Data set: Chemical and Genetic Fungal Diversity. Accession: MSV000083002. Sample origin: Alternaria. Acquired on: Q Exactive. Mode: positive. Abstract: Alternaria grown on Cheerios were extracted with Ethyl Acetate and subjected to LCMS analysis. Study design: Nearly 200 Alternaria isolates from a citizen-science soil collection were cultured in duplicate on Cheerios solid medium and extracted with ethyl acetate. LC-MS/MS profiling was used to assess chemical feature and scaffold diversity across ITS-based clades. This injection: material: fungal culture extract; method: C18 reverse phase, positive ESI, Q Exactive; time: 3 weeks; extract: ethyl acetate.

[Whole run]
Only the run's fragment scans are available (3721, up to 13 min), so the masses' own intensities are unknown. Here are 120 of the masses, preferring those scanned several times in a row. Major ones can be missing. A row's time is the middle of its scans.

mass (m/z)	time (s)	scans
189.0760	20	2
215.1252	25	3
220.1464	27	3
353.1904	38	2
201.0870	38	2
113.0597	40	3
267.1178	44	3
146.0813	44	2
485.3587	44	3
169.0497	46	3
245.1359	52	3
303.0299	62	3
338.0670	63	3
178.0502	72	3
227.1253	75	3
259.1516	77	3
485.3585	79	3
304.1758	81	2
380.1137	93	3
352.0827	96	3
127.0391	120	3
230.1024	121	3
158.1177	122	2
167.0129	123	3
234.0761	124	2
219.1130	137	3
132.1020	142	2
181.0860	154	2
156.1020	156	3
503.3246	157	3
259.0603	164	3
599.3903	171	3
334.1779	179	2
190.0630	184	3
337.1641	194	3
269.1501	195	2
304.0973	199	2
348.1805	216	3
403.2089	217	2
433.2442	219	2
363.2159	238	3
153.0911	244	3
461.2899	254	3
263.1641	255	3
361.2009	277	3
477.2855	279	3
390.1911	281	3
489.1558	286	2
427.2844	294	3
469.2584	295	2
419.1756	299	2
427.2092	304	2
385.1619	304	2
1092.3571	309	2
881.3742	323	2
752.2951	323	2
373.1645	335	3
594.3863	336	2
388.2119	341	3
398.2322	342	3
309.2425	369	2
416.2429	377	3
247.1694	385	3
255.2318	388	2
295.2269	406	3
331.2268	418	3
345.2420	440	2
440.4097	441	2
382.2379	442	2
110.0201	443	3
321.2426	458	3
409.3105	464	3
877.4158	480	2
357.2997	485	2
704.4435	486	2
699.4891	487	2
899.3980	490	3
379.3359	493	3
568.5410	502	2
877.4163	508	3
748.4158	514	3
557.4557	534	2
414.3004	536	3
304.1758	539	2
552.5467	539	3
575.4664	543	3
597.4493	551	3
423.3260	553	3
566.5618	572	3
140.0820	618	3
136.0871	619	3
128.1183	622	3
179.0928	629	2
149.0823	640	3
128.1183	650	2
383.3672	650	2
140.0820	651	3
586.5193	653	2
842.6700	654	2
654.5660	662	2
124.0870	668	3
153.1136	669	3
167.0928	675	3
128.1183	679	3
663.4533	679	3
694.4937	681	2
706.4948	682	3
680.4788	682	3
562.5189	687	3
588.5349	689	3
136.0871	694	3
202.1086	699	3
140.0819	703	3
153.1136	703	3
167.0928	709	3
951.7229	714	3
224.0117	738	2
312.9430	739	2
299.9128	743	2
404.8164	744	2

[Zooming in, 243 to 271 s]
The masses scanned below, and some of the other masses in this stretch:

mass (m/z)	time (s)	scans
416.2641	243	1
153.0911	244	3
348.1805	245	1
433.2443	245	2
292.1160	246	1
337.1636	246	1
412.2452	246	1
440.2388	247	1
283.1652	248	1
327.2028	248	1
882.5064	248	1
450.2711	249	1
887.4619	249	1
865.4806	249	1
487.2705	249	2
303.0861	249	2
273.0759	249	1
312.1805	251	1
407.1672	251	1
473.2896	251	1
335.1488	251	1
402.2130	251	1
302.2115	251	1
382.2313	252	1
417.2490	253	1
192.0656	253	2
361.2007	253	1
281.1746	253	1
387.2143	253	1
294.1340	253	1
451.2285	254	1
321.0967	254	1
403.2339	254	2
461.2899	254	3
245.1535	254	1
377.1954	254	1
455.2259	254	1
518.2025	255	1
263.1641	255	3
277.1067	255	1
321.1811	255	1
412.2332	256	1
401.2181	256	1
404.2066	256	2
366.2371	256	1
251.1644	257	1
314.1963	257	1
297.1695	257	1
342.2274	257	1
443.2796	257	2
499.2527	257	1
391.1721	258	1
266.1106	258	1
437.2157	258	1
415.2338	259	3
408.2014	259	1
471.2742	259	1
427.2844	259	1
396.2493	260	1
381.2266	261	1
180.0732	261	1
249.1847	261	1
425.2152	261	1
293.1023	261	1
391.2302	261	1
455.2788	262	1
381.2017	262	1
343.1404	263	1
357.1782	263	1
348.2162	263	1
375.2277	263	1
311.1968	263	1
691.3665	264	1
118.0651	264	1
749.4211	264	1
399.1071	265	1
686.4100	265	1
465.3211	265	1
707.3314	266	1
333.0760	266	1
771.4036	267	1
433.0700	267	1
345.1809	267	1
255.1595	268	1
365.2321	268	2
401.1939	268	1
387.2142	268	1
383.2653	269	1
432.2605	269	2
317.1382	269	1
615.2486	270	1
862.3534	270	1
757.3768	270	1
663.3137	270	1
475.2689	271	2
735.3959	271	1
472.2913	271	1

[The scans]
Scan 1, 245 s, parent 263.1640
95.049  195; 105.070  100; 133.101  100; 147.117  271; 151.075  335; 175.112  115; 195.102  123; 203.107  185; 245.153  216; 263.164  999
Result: The ion is C16H23O3+. Confidence 1.00.
Chance of each structure for C16H24O4 [M+H-H2O]+: CC1CCCC=CC2CC(O)CC2C(O)C=CC(=O)O1 (0.28) | other (0.72)
Peak assignments: 95.049 C6H7O+ (C10H16O2 lost) | 105.070 C8H9+ (C8H14O3 lost) | 133.101 C10H13+ (C6H10O3 lost) | 147.117 C11H15+ (C5H8O3 lost) | 151.075 C9H11O2+ (C7H12O lost) | 175.112 C12H15O+ (C4H8O2 lost) | 195.102 C11H15O3+ (C5H8 lost) | 203.107 C13H15O2+ (C3H8O lost) | 245.153 C16H21O2+ (H2O lost) | 263.164 precursor

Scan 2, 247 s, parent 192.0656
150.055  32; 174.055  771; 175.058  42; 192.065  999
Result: The ion is C10H10NO3+. Confidence 1.00.
Peak assignments: 150.055 C8H8NO2+ (C2H2O lost) | 174.055 C10H8NO2+ (H2O lost) | 192.065 precursor

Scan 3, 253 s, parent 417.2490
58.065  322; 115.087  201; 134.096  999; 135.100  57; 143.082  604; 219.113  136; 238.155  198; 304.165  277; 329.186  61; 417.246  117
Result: Ion C22H33N4O4+, likely [M+H]+ of C22H32N4O4; structure open. Confidence 1.00. Likely class: Carboxylic acids and derivatives.
Chance of each structure for C22H32N4O4 [M+H]+: CC(C)CC1N=C(O)C(C)N(C)C(=O)CN=C(O)C(Cc2ccccc2)N(C)C1=O (0.14) | CC(C)CC1NC(=O)C(Cc2ccccc2)N(C)C(=O)CNC(=O)C(C)N(C)C1=O (in silico) (0.03) | other (0.83)
Peak assignments: 58.065 C3H8N+ | 115.087 C5H11N2O+ | 134.096 C9H12N+ | 143.082 C6H11N2O2+ | 219.113 C12H15N2O2+ (C10H18N2O2 lost) | 238.155 C12H20N3O2+ (C10H13NO2 lost) | 304.165 C16H22N3O3+ (C6H11NO lost) | 329.186 C19H25N2O3+ (C3H8N2O lost) | 417.246 precursor

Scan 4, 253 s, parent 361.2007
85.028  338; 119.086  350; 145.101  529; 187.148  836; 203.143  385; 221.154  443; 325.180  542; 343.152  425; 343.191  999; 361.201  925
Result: The ion is best explained as C21H29O5+.
Peak assignments: 85.028 C4H5O2+ | 119.086 C9H11+ | 145.101 C11H13+ | 187.148 C14H19+ (C7H10O5 lost) | 203.143 C14H19O+ (C7H10O4 lost) | 221.154 C14H21O2+ (C7H8O3 lost) | 325.180 C21H25O3+ (2 H2O lost) | 343.191 C21H27O4+ (H2O lost) | 361.201 precursor

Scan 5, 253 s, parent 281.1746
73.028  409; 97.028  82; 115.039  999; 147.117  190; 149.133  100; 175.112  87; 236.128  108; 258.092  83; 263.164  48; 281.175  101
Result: Ion C16H25O4+, likely [M+H]+ of C16H24O4; structure open. Confidence 0.92.
Peak assignments: 73.028 C3H5O2+ | 97.028 C5H5O2+ (C11H20O2 lost) | 115.039 C5H7O3+ (C11H18O lost) | 147.117 C11H15+ (C5H10O4 lost) | 149.133 C11H17+ (C5H8O4 lost) | 175.112 C12H15O+ (C4H10O3 lost) | 263.164 C16H23O3+ (H2O lost) | 281.175 precursor

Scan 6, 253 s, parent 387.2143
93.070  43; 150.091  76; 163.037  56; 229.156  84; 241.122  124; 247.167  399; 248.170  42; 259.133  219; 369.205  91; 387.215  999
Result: Ion C21H32NaO5+, likely [M+Na]+ of C21H32O5; structure open. Confidence 0.91. Likely class: Prenol lipids.
Peak assignments: 93.070 C7H9+ | 163.037 C7H8NaO3+ | 229.156 C14H22NaO+ (C7H10O4 lost) | 247.167 C14H24NaO2+ (C7H8O3 lost) | 259.133 C16H19O3+ | 369.205 C21H30NaO4+ (H2O lost) | 387.215 precursor

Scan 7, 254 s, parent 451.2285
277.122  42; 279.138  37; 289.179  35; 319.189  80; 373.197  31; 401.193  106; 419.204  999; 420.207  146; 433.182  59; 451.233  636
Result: Ion C22H36NaO8+, likely [M+Na]+ of C22H36O8; structure open. Confidence 0.98.
Peak assignments: 319.189 C17H28NaO4+ (C5H8O4 lost) | 419.204 C21H32NaO7+ (CH4O lost) | 451.233 precursor

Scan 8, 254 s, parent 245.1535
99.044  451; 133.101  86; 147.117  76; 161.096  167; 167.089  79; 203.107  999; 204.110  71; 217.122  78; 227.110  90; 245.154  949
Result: The ion is C16H21O2+. Confidence 0.98.
Peak assignments: 99.044 C5H7O2+ (C11H14 lost) | 133.101 C10H13+ (C6H8O2 lost) | 147.117 C11H15+ (C5H6O2 lost) | 161.096 C11H13O+ (C5H8O lost) | 203.107 C13H15O2+ (C3H6 lost) | 217.122 C14H17O2+ (C2H4 lost) | 245.154 precursor

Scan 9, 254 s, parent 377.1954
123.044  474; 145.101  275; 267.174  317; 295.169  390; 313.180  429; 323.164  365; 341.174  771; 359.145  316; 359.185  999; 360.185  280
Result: The ion is C21H29O6+. Confidence 0.99. Likely class: Prenol lipids.
Peak assignments: 123.044 C7H7O2+ | 145.101 C11H13+ | 267.174 C19H23O+ (C2H6O5 lost) | 295.169 C20H23O2+ | 313.180 C20H25O3+ (CH2O2 + H2O lost) | 323.164 C21H23O3+ (3 H2O lost) | 341.174 C21H25O4+ (2 H2O lost) | 359.185 C21H27O5+ (H2O lost)

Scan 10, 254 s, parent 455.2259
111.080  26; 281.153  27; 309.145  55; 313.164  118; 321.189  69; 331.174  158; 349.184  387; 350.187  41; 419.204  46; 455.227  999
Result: Ion C22H32N4NaO5+, likely [M+Na]+ of C22H32N4O5; structure open. Confidence 0.79.
Chance of each structure for C22H32N4O5 [M+Na]+: CC(C)CC1NC(=O)C(C)N(C)C(=O)CNC(=O)C(C(O)c2ccccc2)N(C)C1=O (0.51) | other (0.49)
Peak assignments: 111.080 C7H11O+ | 281.153 C19H21O2+ (C3H11N4NaO3 lost) | 309.145 C15H21N2O5+ (C7H11N2Na lost) | 313.164 C15H22N4NaO2+ (C7H10O3 lost) | 331.174 C15H24N4NaO3+ (C7H8O2 lost) | 349.184 C15H26N4NaO4+ (C7H6O lost) | 455.227 precursor

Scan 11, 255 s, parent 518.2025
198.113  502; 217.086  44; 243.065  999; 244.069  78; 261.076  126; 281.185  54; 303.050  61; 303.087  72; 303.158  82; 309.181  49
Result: Tentative composition C26H32NO10+. This ion alone may not settle the call. Confidence 0.65.
Peak assignments: 198.113 C10H16NO3+ | 217.086 C13H13O3+ | 243.065 C14H11O4+ | 261.076 C14H13O5+ | 303.050 C15H11O7+ | 303.087 C16H15O6+ | 303.158 C18H23O4+

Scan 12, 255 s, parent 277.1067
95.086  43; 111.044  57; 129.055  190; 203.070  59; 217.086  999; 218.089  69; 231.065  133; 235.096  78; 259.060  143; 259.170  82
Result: Ion C15H17O5+, likely [M+H]+ of C15H16O5; structure open. Confidence 0.89.
Peak assignments: 95.086 C7H11+ (C8H6O5 lost) | 111.044 C6H7O2+ (C9H10O3 lost) | 129.055 C6H9O3+ (C9H8O2 lost) | 203.070 C12H11O3+ (C3H6O2 lost) | 217.086 C13H13O3+ (C2H4O2 lost) | 231.065 C13H11O4+ (C2H6O lost) | 235.096 C13H15O4+ (C2H2O lost)

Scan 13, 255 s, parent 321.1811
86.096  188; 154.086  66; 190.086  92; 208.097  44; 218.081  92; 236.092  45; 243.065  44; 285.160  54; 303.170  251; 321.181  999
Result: Likely metal adduct ion. Confidence 0.55.

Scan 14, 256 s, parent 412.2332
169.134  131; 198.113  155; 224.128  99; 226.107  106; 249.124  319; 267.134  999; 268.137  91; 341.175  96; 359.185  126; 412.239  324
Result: The ion is C21H34NO7+. A better scan would help confirm this. Much of the strong signal is not assigned to this ion.

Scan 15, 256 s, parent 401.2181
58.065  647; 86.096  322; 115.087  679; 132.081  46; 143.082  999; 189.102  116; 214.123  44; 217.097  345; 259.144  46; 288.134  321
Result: Tentatively CC(C)CC1NC(=O)C(C)NC(=O)CNC(=O)C(=Cc2ccccc2)N(C)C1=O or a related isomer (C21H28N4O4, [M+H]+). Confidence 0.50. Likely class: Carboxylic acids and derivatives.
Chance of each structure for C21H28N4O4 [M+H]+: CC(C)CC1NC(=O)C(C)NC(=O)CNC(=O)C(=Cc2ccccc2)N(C)C1=O (0.20) | CCC(C)C1NC(=O)C(C)NC(=O)CNC(=O)C(=Cc2ccccc2)N(C)C1=O (in silico) (0.03) | other (0.77)
Peak assignments: 58.065 C3H8N+ | 86.096 C5H12N+ | 115.087 C5H11N2O+ | 132.081 C9H10N+ | 143.082 C6H11N2O2+ | 189.102 C11H13N2O+ | 214.123 C14H16NO+ (C7H13N3O3 lost) | 217.097 C12H13N2O2+ (C9H16N2O2 lost) | 259.144 C15H19N2O2+ (C6H10N2O2 lost) | 288.134 C15H18N3O3+ (C6H11NO lost)

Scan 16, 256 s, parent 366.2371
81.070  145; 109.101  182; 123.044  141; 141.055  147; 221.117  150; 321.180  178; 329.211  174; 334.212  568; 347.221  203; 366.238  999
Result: Ion C21H33O5+, likely [M+H]+ of C21H32O5; structure open. The selected precursor is its M+1 isotope peak. Confidence 0.76.

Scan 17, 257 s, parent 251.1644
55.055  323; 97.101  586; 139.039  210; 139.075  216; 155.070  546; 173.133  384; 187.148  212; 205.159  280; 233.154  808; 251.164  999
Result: The ion is C15H23O3+. Confidence 1.00.
Peak assignments: 55.055 C4H7+ (C11H16O3 lost) | 97.101 C7H13+ (C8H10O3 lost) | 139.039 C7H7O3+ (C8H16 lost) | 139.075 C8H11O2+ (C7H12O lost) | 155.070 C8H11O3+ (C7H12 lost) | 173.133 C13H17+ (C2H6O3 lost) | 187.148 C14H19+ (CH2O2 + H2O lost) | 205.159 C14H21O+ (CH2O2 lost) | 233.154 C15H21O2+ (H2O lost) | 251.164 precursor

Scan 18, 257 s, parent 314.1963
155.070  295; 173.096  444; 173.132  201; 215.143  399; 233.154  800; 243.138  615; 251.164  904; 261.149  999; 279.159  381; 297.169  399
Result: Ion C16H28NO5+, likely [M+NH4]+ of C16H24O5; structure open. Confidence 0.99.
Peak assignments: 155.070 C8H11O3+ (C8H17NO2 lost) | 173.132 C13H17+ | 215.143 C15H19O+ | 233.154 C15H21O2+ | 243.138 C16H19O2+ | 251.164 C15H23O3+ (CH5NO2 lost) | 261.149 C16H21O3+ (2 H2O + NH3 lost) | 279.159 C16H23O4+ (H2O + NH3 lost) | 297.169 C16H25O5+ (NH3 lost)

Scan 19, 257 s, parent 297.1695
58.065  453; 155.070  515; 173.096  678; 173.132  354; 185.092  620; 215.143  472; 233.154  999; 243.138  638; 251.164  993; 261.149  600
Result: Appears at about the same time as scan 18, and together they fit one molecule, C16H24O5, as [M+NH4]+ there and [M+H]+ here. That would make the ion C16H25O5+.
Peak assignments: 155.070 C8H11O3+ (C8H14O2 lost) | 173.132 C13H17+ (C3H8O5 lost) | 215.143 C15H19O+ | 233.154 C15H21O2+ (CH2O2 + H2O lost) | 243.138 C16H19O2+ (3 H2O lost) | 251.164 C15H23O3+ (CH2O2 lost) | 261.149 C16H21O3+ (2 H2O lost)

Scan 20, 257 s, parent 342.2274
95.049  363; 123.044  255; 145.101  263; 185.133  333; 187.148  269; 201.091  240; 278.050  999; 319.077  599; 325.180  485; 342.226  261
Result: The ion is C18H32NO5+. A better scan would help confirm this. Confidence 0.97.
Peak assignments: 95.049 C6H7O+ | 123.044 C7H7O2+ | 145.101 C11H13+ | 185.133 C14H17+ | 187.148 C14H19+ | 342.226 precursor

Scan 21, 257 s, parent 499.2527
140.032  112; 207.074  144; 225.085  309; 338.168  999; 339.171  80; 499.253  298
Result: Tentative composition C24H36N4NaO6+. Confidence 0.54.
Peak assignments: 140.032 C4H7NNaO3+ | 207.074 C8H12N2NaO3+ | 225.085 C8H14N2NaO4+ | 338.168 C14H25N3NaO5+ (C10H11NO lost) | 499.253 precursor

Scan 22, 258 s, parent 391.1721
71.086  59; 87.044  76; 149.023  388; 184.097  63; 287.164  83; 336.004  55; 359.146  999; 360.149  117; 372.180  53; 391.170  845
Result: Mass differences fit CH4O to 359.146. Fragments with one fitting formula: 87.044 C4H7O2+, 71.086 C5H11+. Tentative formulas, best first: C17H31N2O4S2+, score 0.12.

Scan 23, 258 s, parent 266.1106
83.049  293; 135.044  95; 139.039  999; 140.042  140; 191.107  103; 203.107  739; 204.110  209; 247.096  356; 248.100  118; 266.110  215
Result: Ion C14H17O5+, likely [M+H]+ of C14H16O5; structure open. The selected precursor is its M+1 isotope peak. Confidence 0.83.

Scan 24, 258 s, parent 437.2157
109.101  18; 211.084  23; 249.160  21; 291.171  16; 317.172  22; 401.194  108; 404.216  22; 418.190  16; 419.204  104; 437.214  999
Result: Likely Tentoxin, CC(C)CC1NC(=O)C(C)N(C)C(=O)CNC(=O)C(=Cc2ccccc2)N(C)C1=O or a close isomer (C22H30N4O4, [M+Na]+). Confidence 0.77. Likely class: Carboxylic acids and derivatives. This ion alone may not settle the call.
Peak assignments: 109.101 C8H13+ | 211.084 C11H12N2NaO+ | 249.160 C14H21N2O2+ (C8H9N2NaO2 lost) | 291.171 C16H23N2O3+ (C6H7N2NaO lost) | 317.172 C17H26NaO4+ (C5H4N4 lost) | 419.204 C22H28N4NaO3+ (H2O lost) | 437.214 precursor

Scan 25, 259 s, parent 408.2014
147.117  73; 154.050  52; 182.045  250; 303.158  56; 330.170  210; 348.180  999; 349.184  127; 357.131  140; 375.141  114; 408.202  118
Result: Tentative composition C21H30NO7+. Confidence 0.65.
Peak assignments: 147.117 C11H15+ | 154.050 C7H8NO3+ | 182.045 C8H8NO4+ | 330.170 C19H24NO4+ (C2H6O3 lost) | 348.180 C19H26NO5+ (C2H4O2 lost) | 408.202 precursor

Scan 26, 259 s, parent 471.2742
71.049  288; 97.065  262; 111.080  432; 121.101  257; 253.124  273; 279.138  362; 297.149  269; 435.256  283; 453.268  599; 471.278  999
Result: Fragments with one fitting formula: 121.101 C9H13+, 111.080 C7H11O+, 97.065 C6H9O+, 71.049 C4H7O+.

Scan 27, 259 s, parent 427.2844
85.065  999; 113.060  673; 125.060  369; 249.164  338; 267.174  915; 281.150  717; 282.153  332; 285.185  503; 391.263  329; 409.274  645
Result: The ion is C27H39O4+. This ion alone may not settle the call. Confidence 0.95.
Peak assignments: 85.065 C5H9O+ | 113.060 C6H9O2+ | 125.060 C7H9O2+ | 249.164 C19H21+ (C8H18O4 lost) | 267.174 C19H23O+ (C8H16O3 lost) | 285.185 C19H25O2+ (C8H14O2 lost) | 391.263 C27H35O2+ (2 H2O lost) | 409.274 C27H37O3+ (H2O lost)

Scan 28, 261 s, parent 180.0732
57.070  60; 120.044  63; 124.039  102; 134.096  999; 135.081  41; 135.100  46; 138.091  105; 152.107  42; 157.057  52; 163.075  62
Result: Fragments with one fitting formula: 134.096 C9H12N+, 57.070 C4H9+.

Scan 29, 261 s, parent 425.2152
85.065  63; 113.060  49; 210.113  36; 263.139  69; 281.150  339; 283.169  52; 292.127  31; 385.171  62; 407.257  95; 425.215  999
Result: Fragments with one fitting formula: 113.060 C6H9O2+, 85.065 C5H9O+.

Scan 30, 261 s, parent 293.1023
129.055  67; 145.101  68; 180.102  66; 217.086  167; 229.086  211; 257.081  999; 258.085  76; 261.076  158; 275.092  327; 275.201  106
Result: Tentatively Altenuene, COc1cc(O)c2c(c1)C1=CC(O)C(O)CC1(C)OC2=O or a related isomer (C15H16O6, [M+H]+). Confidence 0.68.
Chance of each structure for C15H16O6 [M+H]+: Altenuene, COc1cc(O)c2c(c1)C1=CC(O)C(O)CC1(C)OC2=O (0.47) | other (0.53)
Peak assignments: 129.055 C6H9O3+ (C9H8O3 lost) | 145.101 C11H13+ (C4H4O6 lost) | 217.086 C13H13O3+ (C2H4O3 lost) | 229.086 C14H13O3+ (CH2O2 + H2O lost) | 257.081 C15H13O4+ (2 H2O lost) | 261.076 C14H13O5+ (CH4O lost) | 275.092 C15H15O5+ (H2O lost)

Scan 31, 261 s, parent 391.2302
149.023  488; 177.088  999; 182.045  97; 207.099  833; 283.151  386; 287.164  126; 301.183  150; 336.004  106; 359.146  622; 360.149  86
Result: Ion C15H31N6O6+, likely [M+H]+ of C15H30N6O6; structure open. A better scan would help confirm this. Confidence 0.70.
Peak assignments: 149.023 C8H5O3+ | 177.088 C7H9N6+ | 182.045 C8H8NO4+ | 207.099 C8H11N6O+ | 301.183 C8H25N6O6+ (C7H6 lost)

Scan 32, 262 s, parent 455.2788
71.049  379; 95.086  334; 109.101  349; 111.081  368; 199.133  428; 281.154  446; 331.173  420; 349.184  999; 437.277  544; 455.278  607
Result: The ion is C28H39O5+. A better scan would help confirm this. Confidence 0.97.
Peak assignments: 71.049 C4H7O+ | 95.086 C7H11+ | 109.101 C8H13+ | 111.081 C7H11O+ | 199.133 C11H19O3+ | 281.154 C19H21O2+ (C9H18O3 lost) | 455.278 precursor

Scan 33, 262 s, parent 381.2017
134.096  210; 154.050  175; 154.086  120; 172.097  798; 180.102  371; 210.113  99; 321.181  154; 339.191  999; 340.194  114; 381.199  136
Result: Tentative composition C19H29N2O6+. A better scan would help confirm this. Confidence 0.72.
Peak assignments: 134.096 C9H12N+ | 154.050 C7H8NO3+ | 154.086 C8H12NO2+ | 172.097 C8H14NO3+ | 180.102 C10H14NO2+ | 210.113 C11H16NO3+ (C8H13NO3 lost) | 321.181 C17H25N2O4+ (C2H4O2 lost) | 339.191 C17H27N2O5+ (C2H2O lost) | 381.199 precursor

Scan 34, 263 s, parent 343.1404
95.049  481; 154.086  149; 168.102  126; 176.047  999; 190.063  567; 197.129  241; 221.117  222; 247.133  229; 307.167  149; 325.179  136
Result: Fragments with one fitting formula: 168.102 C9H14NO2+, 154.086 C8H12NO2+, 95.049 C6H7O+. Tentative formulas, best first: C17H19N4O4+, score 0.45.

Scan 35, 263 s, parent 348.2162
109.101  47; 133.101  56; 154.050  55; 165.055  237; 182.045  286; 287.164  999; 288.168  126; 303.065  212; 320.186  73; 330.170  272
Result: Fragments with one fitting formula: 154.050 C7H8NO3+, 133.101 C10H13+. Tentative formulas, best first: C20H30NO4+, score 0.10.

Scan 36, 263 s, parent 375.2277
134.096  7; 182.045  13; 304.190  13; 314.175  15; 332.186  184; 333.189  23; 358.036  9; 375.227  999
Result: Tentative composition C21H31N2O4+. This ion alone may not settle the call. Confidence 0.63.
Peak assignments: 182.045 C8H8NO4+ (C13H23N lost) | 304.190 C18H26NO3+ (C3H5NO lost) | 314.175 C19H24NO3+ (C2H7NO lost) | 332.186 C19H26NO4+ (C2H5N lost) | 375.227 precursor

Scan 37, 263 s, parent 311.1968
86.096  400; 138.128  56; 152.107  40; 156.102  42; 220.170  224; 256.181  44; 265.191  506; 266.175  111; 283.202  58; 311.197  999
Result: Tentative composition C16H27N2O4+. A better scan would help confirm this. Confidence 0.75.
Peak assignments: 86.096 C5H12N+ | 138.128 C9H16N+ (C7H11NO4 lost) | 152.107 C9H14NO+ (C7H13NO3 lost) | 156.102 C8H14NO2+ (C8H13NO2 lost) | 220.170 C14H22NO+ (C2H5NO3 lost) | 265.191 C15H25N2O2+ (CH2O2 lost) | 266.175 C15H24NO3+ (CH3NO lost) | 283.202 C15H27N2O3+ (CO lost) | 311.197 precursor

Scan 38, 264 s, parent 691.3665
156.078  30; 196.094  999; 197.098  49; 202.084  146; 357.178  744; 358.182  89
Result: Tentative composition C36H52N4NaO8+. Confidence 0.67. Likely class: Carboxylic acids and derivatives.
Peak assignments: 196.094 C8H15NNaO3+ | 202.084 C10H13NNaO2+ | 357.178 C18H26N2NaO4+

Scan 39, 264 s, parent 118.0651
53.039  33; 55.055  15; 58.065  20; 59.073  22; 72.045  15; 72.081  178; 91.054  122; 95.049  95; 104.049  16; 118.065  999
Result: Tentative composition C8H8N+.

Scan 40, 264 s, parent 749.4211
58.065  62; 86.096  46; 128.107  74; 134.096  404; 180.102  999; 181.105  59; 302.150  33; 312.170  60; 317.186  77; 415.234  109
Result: Fragments with one fitting formula: 134.096 C9H12N+, 128.107 C7H14NO+, 58.065 C3H8N+.

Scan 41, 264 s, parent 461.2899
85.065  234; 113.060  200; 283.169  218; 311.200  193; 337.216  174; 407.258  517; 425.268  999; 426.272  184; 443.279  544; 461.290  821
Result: Ion C27H41O6+, likely [M+H]+ of C27H40O6; structure open. Confidence 0.75.
Peak assignments: 85.065 C5H9O+ | 113.060 C6H9O2+ | 283.169 C19H23O2+ (C8H18O4 lost) | 311.200 C21H27O2+ (C6H14O4 lost) | 407.258 C27H35O3+ (3 H2O lost) | 425.268 C27H37O4+ (2 H2O lost) | 443.279 C27H39O5+ (H2O lost) | 461.290 precursor

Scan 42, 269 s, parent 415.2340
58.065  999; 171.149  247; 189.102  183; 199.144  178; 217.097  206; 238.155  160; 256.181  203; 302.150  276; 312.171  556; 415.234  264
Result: Putatively Tentoxin (C22H30N4O4, [M+H]+): CC(C)CC1NC(=O)C(C)N(C)C(=O)CNC(=O)C(=Cc2ccccc2)N(C)C1=O A positional isomer or stereoisomer could give the same spectrum. Compound class: Carboxylic acids and derivatives.
Peak assignments: 58.065 C3H8N+ | 171.149 C9H19N2O+ | 189.102 C11H13N2O+ | 199.144 C10H19N2O2+ | 217.097 C12H13N2O2+ (C10H18N2O2 lost) | 238.155 C12H20N3O2+ (C10H11NO2 lost) | 256.181 C16H22N3+ (C6H9NO4 lost) | 302.150 C16H20N3O3+ (C6H11NO lost) | 312.171 C18H22N3O2+ (C4H9NO2 lost) | 415.234 precursor

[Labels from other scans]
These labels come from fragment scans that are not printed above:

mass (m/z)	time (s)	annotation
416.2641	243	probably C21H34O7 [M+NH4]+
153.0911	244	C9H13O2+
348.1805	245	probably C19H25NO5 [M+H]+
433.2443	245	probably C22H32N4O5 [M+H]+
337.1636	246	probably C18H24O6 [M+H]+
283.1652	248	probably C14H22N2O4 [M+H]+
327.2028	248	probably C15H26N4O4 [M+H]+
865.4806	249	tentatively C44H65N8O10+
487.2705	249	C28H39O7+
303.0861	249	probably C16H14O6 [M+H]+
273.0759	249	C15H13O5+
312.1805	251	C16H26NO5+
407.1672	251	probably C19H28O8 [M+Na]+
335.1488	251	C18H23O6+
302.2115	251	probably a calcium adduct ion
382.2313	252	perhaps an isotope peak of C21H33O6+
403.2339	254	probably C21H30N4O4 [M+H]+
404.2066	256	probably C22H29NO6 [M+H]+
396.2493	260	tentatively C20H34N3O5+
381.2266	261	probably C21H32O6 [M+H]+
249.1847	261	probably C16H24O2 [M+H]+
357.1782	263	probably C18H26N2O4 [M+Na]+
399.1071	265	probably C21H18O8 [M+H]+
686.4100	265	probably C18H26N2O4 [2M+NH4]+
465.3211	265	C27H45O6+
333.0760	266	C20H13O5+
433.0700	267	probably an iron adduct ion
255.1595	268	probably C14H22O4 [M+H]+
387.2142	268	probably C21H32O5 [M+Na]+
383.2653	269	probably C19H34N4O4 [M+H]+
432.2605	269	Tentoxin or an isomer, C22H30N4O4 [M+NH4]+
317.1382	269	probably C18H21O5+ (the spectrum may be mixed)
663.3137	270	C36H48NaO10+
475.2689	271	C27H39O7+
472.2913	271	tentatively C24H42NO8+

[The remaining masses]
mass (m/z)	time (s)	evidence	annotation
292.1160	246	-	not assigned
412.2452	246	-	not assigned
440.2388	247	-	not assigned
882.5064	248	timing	probably [2M+NH4]+ of the molecule that gives 433.2443 (C22H32N4O5)
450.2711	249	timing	probably [M+NH4]+ of the molecule that gives 433.2443 (C22H32N4O5)
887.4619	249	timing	probably [2M+Na]+ of the molecule that gives 433.2443 (C22H32N4O5)
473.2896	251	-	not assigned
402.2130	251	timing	probably [M+NH4]+ of the molecule that gives 407.1672 (C19H28O8)
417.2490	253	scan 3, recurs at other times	probably C22H32N4O4 [M+H]+ (perhaps background, or a peak's tail)
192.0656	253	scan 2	C10H10NO3+
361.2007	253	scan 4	C21H29O5+
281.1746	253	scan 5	probably C16H24O4 [M+H]+
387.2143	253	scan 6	probably C21H32O5 [M+Na]+
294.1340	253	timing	probably [M+NH4]+ of the molecule that gives 277.1067 (C15H16O5)
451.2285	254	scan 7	probably C22H36O8 [M+Na]+
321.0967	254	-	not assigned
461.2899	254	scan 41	probably C27H40O6 [M+H]+
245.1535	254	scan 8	C16H21O2+
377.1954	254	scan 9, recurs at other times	C21H29O6+ (perhaps background, or a peak's tail)
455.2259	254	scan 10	probably C22H32N4O5 [M+Na]+
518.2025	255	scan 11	tentatively C26H32NO10+
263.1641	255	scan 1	C16H23O3+
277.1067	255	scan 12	probably C15H16O5 [M+H]+
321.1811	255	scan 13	probably a metal adduct ion
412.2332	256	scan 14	probably C21H34NO7+ (the spectrum may be mixed)
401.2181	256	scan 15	tentatively CC(C)CC1NC(=O)C(C)NC(=O)CNC(=O)C(=Cc2ccccc2)N(C)C1=O or an isomer, C21H28N4O4 [M+H]+
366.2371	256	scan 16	perhaps an isotope peak of C21H33O5+
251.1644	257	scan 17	C15H23O3+
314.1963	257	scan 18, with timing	probably [M+NH4]+ of the molecule that gives 297.1695 (C16H24O5)
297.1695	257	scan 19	probably C16H24O5 [M+H]+
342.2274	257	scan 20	probably C18H32NO5+
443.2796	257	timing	probably [M+H-H2O]+ of the molecule that gives 461.2899 (C27H40O6)
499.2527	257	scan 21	tentatively C24H36N4NaO6+
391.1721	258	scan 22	not assigned
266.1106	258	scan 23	perhaps an isotope peak of C14H17O5+
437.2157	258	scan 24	likely Tentoxin or an isomer, C22H30N4O4 [M+Na]+
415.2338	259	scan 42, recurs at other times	putatively Tentoxin or an isomer, C22H30N4O4 [M+H]+ (perhaps background, or a peak's tail)
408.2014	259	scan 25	tentatively C21H30NO7+
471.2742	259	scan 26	not assigned
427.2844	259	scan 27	probably C27H39O4+
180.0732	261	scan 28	not assigned
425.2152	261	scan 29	not assigned
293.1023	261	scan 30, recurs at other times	tentatively Altenuene or an isomer, C15H16O6 [M+H]+ (perhaps background, or a peak's tail)
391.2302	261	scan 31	probably C15H30N6O6 [M+H]+
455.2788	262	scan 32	probably C28H39O5+
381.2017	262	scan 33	tentatively C19H29N2O6+
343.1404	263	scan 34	not assigned
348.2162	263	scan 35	not assigned
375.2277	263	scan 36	tentatively C21H31N2O4+
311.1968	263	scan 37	tentatively C16H27N2O4+
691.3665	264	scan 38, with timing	probably [2M+Na]+ of the molecule that gives 357.1782 (C18H26N2O4)
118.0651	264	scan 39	tentatively C8H8N+
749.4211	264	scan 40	not assigned
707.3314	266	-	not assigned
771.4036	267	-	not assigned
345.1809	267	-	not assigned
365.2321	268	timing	probably [M+H]+ of the molecule that gives 387.2142 (C21H32O5)
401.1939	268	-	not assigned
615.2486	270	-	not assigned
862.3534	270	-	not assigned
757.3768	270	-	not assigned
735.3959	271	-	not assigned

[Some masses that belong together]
- At 245 s, 4 masses probably come from one molecule, C22H32N4O5: 433.2443 [M+H]+, 450.2711 [M+NH4]+, 887.4619 [2M+Na]+ and 882.5064 [2M+NH4]+.
- At 251 s, 2 masses probably come from one molecule, C19H28O8: 407.1672 [M+Na]+ and 402.2130 [M+NH4]+.
- At 254 s, 2 masses probably come from one molecule, C27H40O6: 461.2899 [M+H]+ and 443.2796 [M+H-H2O]+.
- At 255 s, 2 masses probably come from one molecule, C15H16O5: 277.1067 [M+H]+ and 294.1340 [M+NH4]+.
- At 257 s, 2 masses probably come from one molecule, C16H24O5: 297.1695 [M+H]+ and 314.1963 [M+NH4]+.
- At 263 s, 2 masses probably come from one molecule, C18H26N2O4: 357.1782 [M+Na]+ and 691.3665 [2M+Na]+.
- At 268 s, 2 masses probably come from one molecule, C21H32O5: 387.2142 [M+Na]+ and 365.2321 [M+H]+.